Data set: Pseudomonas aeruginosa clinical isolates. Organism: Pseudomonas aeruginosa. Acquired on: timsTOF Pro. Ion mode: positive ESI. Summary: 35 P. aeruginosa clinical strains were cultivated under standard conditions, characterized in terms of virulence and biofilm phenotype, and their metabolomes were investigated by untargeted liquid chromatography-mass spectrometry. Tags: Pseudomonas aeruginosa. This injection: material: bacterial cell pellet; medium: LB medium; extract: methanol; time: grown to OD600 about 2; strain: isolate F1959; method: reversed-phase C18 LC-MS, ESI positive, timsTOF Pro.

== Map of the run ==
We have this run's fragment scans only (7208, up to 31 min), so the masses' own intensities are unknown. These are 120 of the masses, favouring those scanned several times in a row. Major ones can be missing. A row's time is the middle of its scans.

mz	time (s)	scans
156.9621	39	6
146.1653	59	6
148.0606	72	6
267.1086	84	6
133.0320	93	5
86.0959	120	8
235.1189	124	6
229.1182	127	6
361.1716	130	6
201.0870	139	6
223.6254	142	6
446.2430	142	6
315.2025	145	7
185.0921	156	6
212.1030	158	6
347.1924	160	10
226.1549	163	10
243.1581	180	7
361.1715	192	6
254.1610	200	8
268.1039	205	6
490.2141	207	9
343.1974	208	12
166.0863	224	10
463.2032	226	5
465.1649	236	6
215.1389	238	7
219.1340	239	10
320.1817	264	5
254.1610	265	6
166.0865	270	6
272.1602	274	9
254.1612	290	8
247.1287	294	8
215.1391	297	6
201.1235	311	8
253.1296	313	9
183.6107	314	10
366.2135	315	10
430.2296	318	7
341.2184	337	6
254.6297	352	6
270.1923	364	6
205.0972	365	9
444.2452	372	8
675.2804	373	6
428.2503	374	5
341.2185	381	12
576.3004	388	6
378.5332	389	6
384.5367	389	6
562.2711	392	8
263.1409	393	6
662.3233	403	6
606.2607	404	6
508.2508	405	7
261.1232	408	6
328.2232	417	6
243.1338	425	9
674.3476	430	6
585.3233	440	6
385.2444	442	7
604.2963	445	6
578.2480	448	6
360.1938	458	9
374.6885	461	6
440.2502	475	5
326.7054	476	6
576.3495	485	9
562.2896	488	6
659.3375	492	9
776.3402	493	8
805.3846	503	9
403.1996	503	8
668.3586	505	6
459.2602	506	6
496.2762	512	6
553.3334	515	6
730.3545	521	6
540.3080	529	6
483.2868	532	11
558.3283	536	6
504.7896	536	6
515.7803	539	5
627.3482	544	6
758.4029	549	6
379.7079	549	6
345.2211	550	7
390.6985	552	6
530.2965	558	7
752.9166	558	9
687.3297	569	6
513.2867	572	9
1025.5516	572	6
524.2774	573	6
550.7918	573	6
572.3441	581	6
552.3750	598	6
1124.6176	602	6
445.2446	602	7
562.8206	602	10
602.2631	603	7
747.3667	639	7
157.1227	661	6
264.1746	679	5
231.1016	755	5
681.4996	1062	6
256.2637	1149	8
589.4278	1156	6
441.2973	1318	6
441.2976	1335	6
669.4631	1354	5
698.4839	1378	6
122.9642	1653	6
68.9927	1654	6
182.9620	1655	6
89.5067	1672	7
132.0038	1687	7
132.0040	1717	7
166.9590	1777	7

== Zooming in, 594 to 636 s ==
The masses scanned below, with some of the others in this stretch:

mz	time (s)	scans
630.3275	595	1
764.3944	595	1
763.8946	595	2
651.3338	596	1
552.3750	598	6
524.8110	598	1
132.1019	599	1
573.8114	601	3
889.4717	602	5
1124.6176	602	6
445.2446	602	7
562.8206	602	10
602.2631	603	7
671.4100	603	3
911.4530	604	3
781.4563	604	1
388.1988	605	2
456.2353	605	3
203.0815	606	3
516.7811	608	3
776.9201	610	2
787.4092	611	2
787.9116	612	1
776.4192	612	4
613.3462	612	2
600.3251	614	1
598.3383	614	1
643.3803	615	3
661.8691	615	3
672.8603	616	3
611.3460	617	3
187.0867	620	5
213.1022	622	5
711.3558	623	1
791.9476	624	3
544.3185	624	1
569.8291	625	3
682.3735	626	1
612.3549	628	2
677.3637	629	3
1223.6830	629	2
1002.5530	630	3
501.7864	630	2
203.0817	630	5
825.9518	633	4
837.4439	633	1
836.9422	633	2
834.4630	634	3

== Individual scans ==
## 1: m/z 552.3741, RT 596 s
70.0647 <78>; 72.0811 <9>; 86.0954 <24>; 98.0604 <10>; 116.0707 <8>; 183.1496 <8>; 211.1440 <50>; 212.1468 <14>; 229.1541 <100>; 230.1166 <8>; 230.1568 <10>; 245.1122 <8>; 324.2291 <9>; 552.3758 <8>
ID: C28H50N5O6+; most likely C28H49N5O6 as [M+H]+. No structure assigned. (p = 0.89).
Annotated peaks:
552.3758: precursor
324.2291: C17H30N3O3+
229.1541: C11H21N2O3+
211.1440: C11H19N2O2+
183.1496: C10H19N2O+
116.0707: C5H10NO2+
98.0604: C5H8NO+
72.0811: C4H10N+
70.0647: C4H8N+
Ranked candidates for C28H49N5O6 [M+H]+:
CC(C)CC(N)C(=O)N1CCCC1C(=O)NC(CC(C)C)C(=O)N1CCCC1C(=O)NC(CC(C)C)C(=O)O (23%)
CCC(C)C(N)C(=O)N1CCCC1C(=O)NC(C(=O)N1CCCC1C(=O)NC(C(=O)O)C(C)CC)C(C)CC (in silico) (8%)
not listed (69%)

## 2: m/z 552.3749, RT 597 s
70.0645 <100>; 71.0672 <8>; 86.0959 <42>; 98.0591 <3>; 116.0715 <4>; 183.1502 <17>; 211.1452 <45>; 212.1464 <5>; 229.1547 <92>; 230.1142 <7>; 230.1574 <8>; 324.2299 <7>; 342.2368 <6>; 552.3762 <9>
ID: C28H50N5O6+; most likely C28H49N5O6 as [M+H]+. No structure assigned. (p = 0.92). Likely class: Carboxylic acids and derivatives.
Annotated peaks:
552.3762: precursor
230.1142: C9H16N3O4+
229.1547: C11H21N2O3+
211.1452: C11H19N2O2+
183.1502: C10H19N2O+
86.0959: C5H12N+
70.0645: C4H8N+
Ranked candidates for C28H49N5O6 [M+H]+:
CC(C)CC(N)C(=O)N1CCCC1C(=O)NC(CC(C)C)C(=O)N1CCCC1C(=O)NC(CC(C)C)C(=O)O (23%)
CCC(C)C(N)C(=O)N1CCCC1C(=O)NC(C(=O)N1CCCC1C(=O)NC(C(=O)O)C(C)CC)C(C)CC (in silico) (8%)
not listed (69%)

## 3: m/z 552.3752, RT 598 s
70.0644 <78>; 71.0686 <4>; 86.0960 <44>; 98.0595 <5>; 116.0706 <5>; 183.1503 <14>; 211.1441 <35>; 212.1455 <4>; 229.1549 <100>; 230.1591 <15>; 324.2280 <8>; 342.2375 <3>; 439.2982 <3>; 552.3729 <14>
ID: C28H50N5O6+; most likely C28H49N5O6 as [M+H]+. No structure assigned. (p = 0.91). Likely class: Carboxylic acids and derivatives.
Annotated peaks:
552.3729: precursor
324.2280: C17H30N3O3+
229.1549: C11H21N2O3+
211.1441: C11H19N2O2+
183.1503: C10H19N2O+
116.0706: C5H10NO2+
98.0595: C5H8NO+
86.0960: C5H12N+
70.0644: C4H8N+
Ranked candidates for C28H49N5O6 [M+H]+:
CC(C)CC(N)C(=O)N1CCCC1C(=O)NC(CC(C)C)C(=O)N1CCCC1C(=O)NC(CC(C)C)C(=O)O (23%)
CCC(C)C(N)C(=O)N1CCCC1C(=O)NC(C(=O)N1CCCC1C(=O)NC(C(=O)O)C(C)CC)C(C)CC (in silico) (8%)
not listed (69%)

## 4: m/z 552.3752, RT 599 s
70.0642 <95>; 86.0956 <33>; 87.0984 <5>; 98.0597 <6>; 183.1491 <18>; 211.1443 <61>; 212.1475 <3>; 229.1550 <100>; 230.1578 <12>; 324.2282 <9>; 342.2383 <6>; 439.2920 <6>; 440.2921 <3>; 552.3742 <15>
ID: C28H50N5O6+; most likely C28H49N5O6 as [M+H]+. No structure assigned. (p = 0.91). Likely class: Carboxylic acids and derivatives.
Annotated peaks:
552.3742: precursor
439.2920: C22H39N4O5+ (C6H11NO lost)
342.2383: C17H32N3O4+
324.2282: C17H30N3O3+
229.1550: C11H21N2O3+
211.1443: C11H19N2O2+
183.1491: C10H19N2O+
98.0597: C5H8NO+
86.0956: C5H12N+
70.0642: C4H8N+
Ranked candidates for C28H49N5O6 [M+H]+:
CC(C)CC(N)C(=O)N1CCCC1C(=O)NC(CC(C)C)C(=O)N1CCCC1C(=O)NC(CC(C)C)C(=O)O (23%)
CCC(C)C(N)C(=O)N1CCCC1C(=O)NC(C(=O)N1CCCC1C(=O)NC(C(=O)O)C(C)CC)C(C)CC (in silico) (8%)
not listed (69%)

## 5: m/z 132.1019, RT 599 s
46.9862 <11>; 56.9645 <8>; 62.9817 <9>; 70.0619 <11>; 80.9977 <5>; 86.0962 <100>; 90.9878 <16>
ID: C6H14NO2+; most likely C6H13NO2 as [M+H]+. No structure assigned. (p = 0.98). Likely class: Carboxylic acids and derivatives.
Annotated peaks:
86.0962: C5H12N+ (CH2O2 lost)
Ranked candidates for C6H13NO2 [M+H]+:
Isoleucine, CCC(C)C(N)C(=O)O (17%)
N-Methylvaline, CNC(C(=O)O)C(C)C (3%)
not listed (80%)

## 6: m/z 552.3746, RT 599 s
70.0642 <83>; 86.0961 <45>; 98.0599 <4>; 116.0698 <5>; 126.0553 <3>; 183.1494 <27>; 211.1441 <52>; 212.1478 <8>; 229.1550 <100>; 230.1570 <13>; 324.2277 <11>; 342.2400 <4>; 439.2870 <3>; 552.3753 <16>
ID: C28H50N5O6+; most likely C28H49N5O6 as [M+H]+. No structure assigned. (p = 0.92). Likely class: Carboxylic acids and derivatives.
Annotated peaks:
552.3753: precursor
324.2277: C17H30N3O3+
229.1550: C11H21N2O3+
211.1441: C11H19N2O2+
183.1494: C10H19N2O+
116.0698: C5H10NO2+
86.0961: C5H12N+
Ranked candidates for C28H49N5O6 [M+H]+:
CC(C)CC(N)C(=O)N1CCCC1C(=O)NC(CC(C)C)C(=O)N1CCCC1C(=O)NC(CC(C)C)C(=O)O (23%)
CCC(C)C(N)C(=O)N1CCCC1C(=O)NC(C(=O)N1CCCC1C(=O)NC(C(=O)O)C(C)CC)C(C)CC (in silico) (8%)
not listed (69%)

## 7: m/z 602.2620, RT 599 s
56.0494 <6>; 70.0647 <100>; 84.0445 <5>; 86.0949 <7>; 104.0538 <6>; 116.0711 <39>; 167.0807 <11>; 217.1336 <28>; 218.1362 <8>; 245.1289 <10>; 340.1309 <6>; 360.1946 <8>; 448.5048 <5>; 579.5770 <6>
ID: C29H40N5O7S+; most likely C29H39N5O7S as [M+H]+. No structure assigned. (p = 0.92). Likely class: Polypeptides.
Annotated peaks:
245.1289: C14H17N2O2+
217.1336: C13H17N2O+
116.0711: C5H10NO2+
104.0538: C4H10NS+
84.0445: C4H6NO+
70.0647: C4H8N+
56.0494: C3H6N+
Ranked candidates for C29H39N5O7S [M+H]+:
CSCCC(NC(=O)C1CCC(=O)N1)C(=O)N1CCCC1C(=O)NC(Cc1ccccc1)C(=O)N1CCCC1C(=O)O (in silico) (21%)
not listed (79%)

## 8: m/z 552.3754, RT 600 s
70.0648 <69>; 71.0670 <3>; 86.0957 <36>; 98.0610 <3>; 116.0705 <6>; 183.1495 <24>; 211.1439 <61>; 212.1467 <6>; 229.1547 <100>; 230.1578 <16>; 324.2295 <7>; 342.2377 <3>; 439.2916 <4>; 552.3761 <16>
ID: C28H50N5O6+; most likely C28H49N5O6 as [M+H]+. No structure assigned. (p = 0.92). Likely class: Carboxylic acids and derivatives.
Annotated peaks:
552.3761: precursor
324.2295: C17H30N3O3+
229.1547: C11H21N2O3+
211.1439: C11H19N2O2+
183.1495: C10H19N2O+
116.0705: C5H10NO2+
86.0957: C5H12N+
70.0648: C4H8N+
Ranked candidates for C28H49N5O6 [M+H]+:
CC(C)CC(N)C(=O)N1CCCC1C(=O)NC(CC(C)C)C(=O)N1CCCC1C(=O)NC(CC(C)C)C(=O)O (23%)
CCC(C)C(N)C(=O)N1CCCC1C(=O)NC(C(=O)N1CCCC1C(=O)NC(C(=O)O)C(C)CC)C(C)CC (in silico) (8%)
not listed (69%)

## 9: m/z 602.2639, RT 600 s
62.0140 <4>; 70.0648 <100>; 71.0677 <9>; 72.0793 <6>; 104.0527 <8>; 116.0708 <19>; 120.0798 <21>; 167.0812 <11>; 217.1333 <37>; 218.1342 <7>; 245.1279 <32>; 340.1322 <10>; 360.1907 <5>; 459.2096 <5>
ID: C29H40N5O7S+; most likely C29H39N5O7S as [M+H]+. No structure assigned. (p = 0.95). Likely class: Polypeptides.
Annotated peaks:
459.2096: C28H31N2O2S+
340.1322: C15H22N3O4S+
245.1279: C14H17N2O2+
217.1333: C13H17N2O+
167.0812: C8H11N2O2+
116.0708: C5H10NO2+
104.0527: C4H10NS+
70.0648: C4H8N+
Ranked candidates for C29H39N5O7S [M+H]+:
CSCCC(NC(=O)C1CCC(=O)N1)C(=O)N1CCCC1C(=O)NC(Cc1ccccc1)C(=O)N1CCCC1C(=O)O (in silico) (21%)
not listed (79%)

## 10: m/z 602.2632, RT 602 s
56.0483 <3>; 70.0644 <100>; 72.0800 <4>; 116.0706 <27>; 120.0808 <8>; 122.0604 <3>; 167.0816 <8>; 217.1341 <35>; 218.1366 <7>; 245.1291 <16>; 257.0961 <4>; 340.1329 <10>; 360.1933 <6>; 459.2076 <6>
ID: C29H40N5O7S+; most likely C29H39N5O7S as [M+H]+. No structure assigned. (p = 0.97). Likely class: Polypeptides.
Annotated peaks:
459.2076: C23H31N4O4S+ (C6H9NO3 lost)
340.1329: C15H22N3O4S+
245.1291: C14H17N2O2+
217.1341: C13H17N2O+
167.0816: C8H11N2O2+
120.0808: C8H10N+
116.0706: C5H10NO2+
70.0644: C4H8N+
Ranked candidates for C29H39N5O7S [M+H]+:
CSCCC(NC(=O)C1CCC(=O)N1)C(=O)N1CCCC1C(=O)NC(Cc1ccccc1)C(=O)N1CCCC1C(=O)O (in silico) (21%)
not listed (79%)

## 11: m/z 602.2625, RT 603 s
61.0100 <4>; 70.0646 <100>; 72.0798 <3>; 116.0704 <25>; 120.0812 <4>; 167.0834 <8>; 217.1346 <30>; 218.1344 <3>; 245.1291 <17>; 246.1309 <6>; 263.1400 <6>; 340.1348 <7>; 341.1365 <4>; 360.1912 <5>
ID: C29H40N5O7S+; most likely C29H39N5O7S as [M+H]+. No structure assigned. (p = 0.97). Likely class: Polypeptides.
Annotated peaks:
263.1400: C14H19N2O3+
245.1291: C14H17N2O2+
217.1346: C13H17N2O+
120.0812: C8H10N+
116.0704: C5H10NO2+
70.0646: C4H8N+
Ranked candidates for C29H39N5O7S [M+H]+:
CSCCC(NC(=O)C1CCC(=O)N1)C(=O)N1CCCC1C(=O)NC(Cc1ccccc1)C(=O)N1CCCC1C(=O)O (in silico) (21%)
not listed (79%)

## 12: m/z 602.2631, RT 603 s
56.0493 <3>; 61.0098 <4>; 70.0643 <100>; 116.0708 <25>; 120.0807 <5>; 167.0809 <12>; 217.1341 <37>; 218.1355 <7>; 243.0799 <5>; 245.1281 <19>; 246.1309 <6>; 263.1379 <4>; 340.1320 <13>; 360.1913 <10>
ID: C29H40N5O7S+; most likely C29H39N5O7S as [M+H]+. No structure assigned. (p = 0.98). Likely class: Polypeptides.
Annotated peaks:
340.1320: C15H22N3O4S+
245.1281: C14H17N2O2+
217.1341: C13H17N2O+
167.0809: C8H11N2O2+
120.0807: C8H10N+
116.0708: C5H10NO2+
70.0643: C4H8N+
Ranked candidates for C29H39N5O7S [M+H]+:
CSCCC(NC(=O)C1CCC(=O)N1)C(=O)N1CCCC1C(=O)NC(Cc1ccccc1)C(=O)N1CCCC1C(=O)O (in silico) (21%)
not listed (79%)

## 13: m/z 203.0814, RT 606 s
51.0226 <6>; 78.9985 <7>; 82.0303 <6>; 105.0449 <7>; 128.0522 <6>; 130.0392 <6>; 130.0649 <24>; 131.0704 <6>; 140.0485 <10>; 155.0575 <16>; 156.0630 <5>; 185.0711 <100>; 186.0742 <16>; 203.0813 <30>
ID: C11H10N2O2, seen as [M+H]+. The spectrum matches Vasicinone, O=c1c2ccccc2nc2n1CCC2O (MSI level 2). Stereochemistry is not determined.
Annotated peaks:
203.0813: precursor
185.0711: C11H9N2O+ (H2O lost)
130.0649: C9H8N+ (C2H3NO2 lost)
105.0449: C6H5N2+ (C5H6O2 lost)

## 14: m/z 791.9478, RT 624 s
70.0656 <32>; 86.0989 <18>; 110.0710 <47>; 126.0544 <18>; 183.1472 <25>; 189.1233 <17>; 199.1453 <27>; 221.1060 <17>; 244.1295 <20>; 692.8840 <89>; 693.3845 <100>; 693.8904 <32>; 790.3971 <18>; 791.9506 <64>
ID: Low-mass fragments fit 110.0710 C5H8N3+, 70.0656 C4H8N+. Commonly read as 110.0710 (histidine immonium), 70.0656 (proline immonium), though other structures fit.

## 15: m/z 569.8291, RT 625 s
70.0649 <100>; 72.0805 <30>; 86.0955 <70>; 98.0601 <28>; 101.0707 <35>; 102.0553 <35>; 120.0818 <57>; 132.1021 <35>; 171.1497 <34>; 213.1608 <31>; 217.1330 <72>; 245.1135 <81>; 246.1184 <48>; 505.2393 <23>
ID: Low-mass fragments fit 171.1497 C9H19N2O+, 132.1021 C6H14NO2+, 102.0553 C4H8NO2+, 101.0707 C4H9N2O+, 98.0601 C5H8NO+, 72.0805 C4H10N+, 70.0649 C4H8N+. Commonly read as 70.0649 (proline immonium), though other structures fit.

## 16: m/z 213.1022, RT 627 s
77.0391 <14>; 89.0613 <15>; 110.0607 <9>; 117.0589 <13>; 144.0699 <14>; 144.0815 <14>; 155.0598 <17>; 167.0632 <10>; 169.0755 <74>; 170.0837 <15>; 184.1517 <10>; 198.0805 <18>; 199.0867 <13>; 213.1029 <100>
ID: Likely Harmine, COc1ccc2c(c1)[nH]c1c(C)nccc12 (C13H12N2O, [M+H]+). (p = 0.83). Likely class: Harmala alkaloids.
Annotated peaks:
213.1029: precursor
199.0867: C12H11N2O+ (CH2 lost)
170.0837: C11H10N2+•
169.0755: C11H9N2+ (C2H4O lost)
155.0598: C10H7N2+ (C3H6O lost)
144.0815: C10H10N+ (C3H3NO lost)
110.0607: C6H8NO+ (C7H5N lost)
77.0391: C6H5+ phenyl
Ranked candidates for C13H12N2O [M+H]+:
Harmine, COc1ccc2c(c1)[nH]c1c(C)nccc12 (83%)
not listed (17%)

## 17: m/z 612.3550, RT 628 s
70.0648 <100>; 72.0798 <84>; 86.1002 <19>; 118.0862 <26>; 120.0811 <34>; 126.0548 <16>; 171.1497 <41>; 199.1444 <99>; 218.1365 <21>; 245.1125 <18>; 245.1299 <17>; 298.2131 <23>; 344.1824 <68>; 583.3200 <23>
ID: Low-mass fragments fit 171.1497 C9H19N2O+, 120.0811 C8H10N+, 118.0862 C5H12NO2+, 70.0648 C4H8N+. Commonly read as 120.0811 (phenylalanine immonium), 70.0648 (proline immonium), though other structures fit.

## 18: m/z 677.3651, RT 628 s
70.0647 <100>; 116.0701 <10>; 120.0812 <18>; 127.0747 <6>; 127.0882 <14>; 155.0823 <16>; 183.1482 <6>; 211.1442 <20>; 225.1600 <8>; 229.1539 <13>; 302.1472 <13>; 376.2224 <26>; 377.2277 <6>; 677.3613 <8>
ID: Best ion formula, uncertain: C36H49N6O7+. (p = 0.58).
Annotated peaks:
677.3613: precursor
376.2224: C20H30N3O4+
229.1539: C11H21N2O3+
225.1600: C12H21N2O2+
211.1442: C11H19N2O2+
155.0823: C7H11N2O2+
127.0747: C7H11O2+
120.0812: C8H10N+
116.0701: C5H10NO2+
70.0647: C4H8N+
Ranked candidates for C36H48N6O7 [M+H]+:
CC(NC(=O)C(NC(=O)C(N)Cc1ccccc1)C(C)C)C(=O)N1CCCC1C(=O)NC(Cc1ccccc1)C(=O)N1CCCC1C(=O)O (18%)
CCC(C)C1NC(=O)C(C(C)C)NC(=O)C(Cc2ccc(O)cc2)NC(=O)C(Cc2ccccc2)NC(=O)C2CCCN2C(=O)CNC1=O (4%)
not listed (78%)

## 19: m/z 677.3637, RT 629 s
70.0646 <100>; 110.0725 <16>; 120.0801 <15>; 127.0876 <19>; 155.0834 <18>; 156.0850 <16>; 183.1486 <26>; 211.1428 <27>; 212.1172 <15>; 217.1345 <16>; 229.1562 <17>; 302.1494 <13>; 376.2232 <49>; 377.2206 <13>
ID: C36H49N6O7+; most likely C36H48N6O7 as [M+H]+. No structure assigned. A better scan would help confirm this. (p = 0.89).
Annotated peaks:
376.2232: C20H30N3O4+
302.1494: C16H20N3O3+
217.1345: C13H17N2O+
211.1428: C9H17N5O+•
183.1486: C10H19N2O+
127.0876: C6H11N2O+
120.0801: C8H10N+
70.0646: C4H8N+

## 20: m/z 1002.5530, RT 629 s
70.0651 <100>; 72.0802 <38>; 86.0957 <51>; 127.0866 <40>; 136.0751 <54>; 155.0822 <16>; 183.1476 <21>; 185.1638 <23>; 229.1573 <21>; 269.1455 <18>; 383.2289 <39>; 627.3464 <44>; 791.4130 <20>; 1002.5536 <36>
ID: Best ion formula, uncertain: C49H72N13O10+. (p = 0.56).
Annotated peaks:
1002.5536: precursor
269.1455: C8H21N4O6+
229.1573: C14H19N3+•
155.0822: C7H11N2O2+
136.0751: C8H10NO+
127.0866: C6H11N2O+
86.0957: C5H12N+
72.0802: C4H10N+
70.0651: C4H8N+

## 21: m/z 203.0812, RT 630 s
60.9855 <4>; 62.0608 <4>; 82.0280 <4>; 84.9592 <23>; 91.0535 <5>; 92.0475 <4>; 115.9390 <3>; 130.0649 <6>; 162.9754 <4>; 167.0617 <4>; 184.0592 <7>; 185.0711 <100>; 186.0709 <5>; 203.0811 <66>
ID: Likely Vasicinone, O=c1c2ccccc2nc2n1CCC2O (C11H10N2O2, [M+H]+). (p = 0.82). Likely class: Diazanaphthalenes. A better scan would help confirm this.
Annotated peaks:
203.0811: precursor
185.0711: C11H9N2O+ (H2O lost)
130.0649: C9H8N+ (C2H3NO2 lost)
91.0535: C7H7+ (C4H4N2O2 lost)
82.0280: C4H4NO+ (C7H7NO lost)
Ranked candidates for C11H10N2O2 [M+H]+:
Vasicinone, O=c1c2ccccc2nc2n1CCC2O (82%)
not listed (18%)

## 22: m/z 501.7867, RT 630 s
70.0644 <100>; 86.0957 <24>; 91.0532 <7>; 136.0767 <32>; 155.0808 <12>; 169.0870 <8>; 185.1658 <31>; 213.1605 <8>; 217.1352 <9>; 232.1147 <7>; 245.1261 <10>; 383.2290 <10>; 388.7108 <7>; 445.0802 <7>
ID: Low-mass fragments fit 86.0957 C5H12N+, 70.0644 C4H8N+. Commonly read as 86.0957 (leucine or isoleucine immonium), 70.0644 (proline immonium), though other structures fit.

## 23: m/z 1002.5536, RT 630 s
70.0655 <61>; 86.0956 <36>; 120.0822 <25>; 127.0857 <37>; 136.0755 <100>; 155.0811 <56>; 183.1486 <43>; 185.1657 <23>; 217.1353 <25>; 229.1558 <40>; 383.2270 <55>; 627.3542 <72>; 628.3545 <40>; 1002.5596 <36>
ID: Best ion formula, uncertain: C49H72N13O10+. (p = 0.56).
Annotated peaks:
1002.5596: precursor
229.1558: C11H21N2O3+
185.1657: C10H21N2O+
183.1486: C10H19N2O+
155.0811: C7H11N2O2+
136.0755: C8H10NO+
86.0956: C5H12N+
70.0655: C4H8N+

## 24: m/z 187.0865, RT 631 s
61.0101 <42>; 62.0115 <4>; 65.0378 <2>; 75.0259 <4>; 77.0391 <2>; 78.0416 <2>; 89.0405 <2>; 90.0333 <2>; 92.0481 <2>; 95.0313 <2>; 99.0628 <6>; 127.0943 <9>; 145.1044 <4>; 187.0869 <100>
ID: Best ion formula, uncertain: C11H11N2O+.

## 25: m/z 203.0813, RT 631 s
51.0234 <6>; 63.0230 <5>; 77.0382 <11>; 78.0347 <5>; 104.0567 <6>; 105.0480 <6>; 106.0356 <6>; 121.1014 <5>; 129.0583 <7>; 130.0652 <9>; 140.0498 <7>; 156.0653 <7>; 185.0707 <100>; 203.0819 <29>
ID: [M+H]+ of C11H10N2O2: Vasicinone, O=c1c2ccccc2nc2n1CCC2O, or an isomer much like it. (p = 0.91).
Annotated peaks:
203.0819: precursor
185.0707: C11H9N2O+ (H2O lost)
140.0498: C10H6N+ (CH5NO2 lost)
130.0652: C9H8N+ (C2H3NO2 lost)
78.0347: C5H4N+ (C6H7NO2 lost)
77.0382: C6H5+ (C5H6N2O2 lost)
63.0230: C5H3+ (C6H8N2O2 lost)
51.0234: C4H3+ (C7H8N2O2 lost)
Ranked candidates for C11H10N2O2 [M+H]+:
Vasicinone, O=c1c2ccccc2nc2n1CCC2O (42%)
not listed (58%)

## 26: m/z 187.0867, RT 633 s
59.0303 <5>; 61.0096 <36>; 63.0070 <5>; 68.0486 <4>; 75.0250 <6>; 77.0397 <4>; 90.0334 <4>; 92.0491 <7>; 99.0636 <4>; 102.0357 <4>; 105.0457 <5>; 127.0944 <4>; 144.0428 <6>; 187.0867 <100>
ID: Best ion formula, uncertain: C11H11N2O+. A better scan would help confirm this.

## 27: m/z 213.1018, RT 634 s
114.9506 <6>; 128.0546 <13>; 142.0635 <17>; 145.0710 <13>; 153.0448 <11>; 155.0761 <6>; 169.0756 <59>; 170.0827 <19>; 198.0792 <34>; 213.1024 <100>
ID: [M+H]+ of C13H12N2O; a weak lead is Harmine, COc1ccc2c(c1)[nH]c1c(C)nccc12 or something close to it. A better scan would help confirm this. (p = 0.55).
Annotated peaks:
213.1024: precursor
198.0792: C12H10N2O+•
169.0756: C11H9N2+ (C2H4O lost)
Ranked candidates for C13H12N2O [M+H]+:
Harmine, COc1ccc2c(c1)[nH]c1c(C)nccc12 (35%)
6-Methoxyharman, COc1ccc2[nH]c3c(C)nccc3c2c1 (7%)
not listed (58%)

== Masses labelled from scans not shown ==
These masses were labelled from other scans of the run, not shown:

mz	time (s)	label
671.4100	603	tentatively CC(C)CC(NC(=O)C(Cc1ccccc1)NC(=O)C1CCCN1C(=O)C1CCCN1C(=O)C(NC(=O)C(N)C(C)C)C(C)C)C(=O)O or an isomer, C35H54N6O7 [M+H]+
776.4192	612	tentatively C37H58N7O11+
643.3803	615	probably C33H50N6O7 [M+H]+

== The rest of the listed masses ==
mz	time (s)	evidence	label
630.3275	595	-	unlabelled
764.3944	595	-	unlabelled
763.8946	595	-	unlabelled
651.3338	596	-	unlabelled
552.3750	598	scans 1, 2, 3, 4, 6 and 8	probably C28H49N5O6 [M+H]+
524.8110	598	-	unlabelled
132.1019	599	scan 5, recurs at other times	probably C6H13NO2 [M+H]+ (perhaps background, or a peak's tail)
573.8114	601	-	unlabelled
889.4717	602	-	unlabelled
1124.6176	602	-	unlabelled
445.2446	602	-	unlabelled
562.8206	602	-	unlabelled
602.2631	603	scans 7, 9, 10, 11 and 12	probably C29H39N5O7S [M+H]+
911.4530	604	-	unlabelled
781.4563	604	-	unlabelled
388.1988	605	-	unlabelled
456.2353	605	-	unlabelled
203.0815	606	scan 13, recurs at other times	putatively Vasicinone, C11H10N2O2 [M+H]+ (perhaps background, or a peak's tail)
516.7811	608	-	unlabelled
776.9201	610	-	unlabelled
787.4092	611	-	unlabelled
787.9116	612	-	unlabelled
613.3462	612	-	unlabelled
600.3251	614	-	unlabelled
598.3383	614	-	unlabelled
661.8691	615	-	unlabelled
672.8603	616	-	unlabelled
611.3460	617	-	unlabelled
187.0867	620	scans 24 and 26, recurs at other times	tentatively C11H11N2O+ (perhaps background, or a peak's tail)
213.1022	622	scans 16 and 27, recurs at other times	likely Harmine, C13H12N2O [M+H]+ (perhaps background, or a peak's tail)
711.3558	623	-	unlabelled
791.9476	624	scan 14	unlabelled
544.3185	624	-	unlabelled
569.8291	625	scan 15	unlabelled
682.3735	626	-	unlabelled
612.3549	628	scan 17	unlabelled
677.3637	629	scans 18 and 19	probably C36H48N6O7 [M+H]+
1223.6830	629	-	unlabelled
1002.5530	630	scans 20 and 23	tentatively C49H72N13O10+
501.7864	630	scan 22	unlabelled
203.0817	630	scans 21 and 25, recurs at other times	likely Vasicinone, C11H10N2O2 [M+H]+ (perhaps background, or a peak's tail)
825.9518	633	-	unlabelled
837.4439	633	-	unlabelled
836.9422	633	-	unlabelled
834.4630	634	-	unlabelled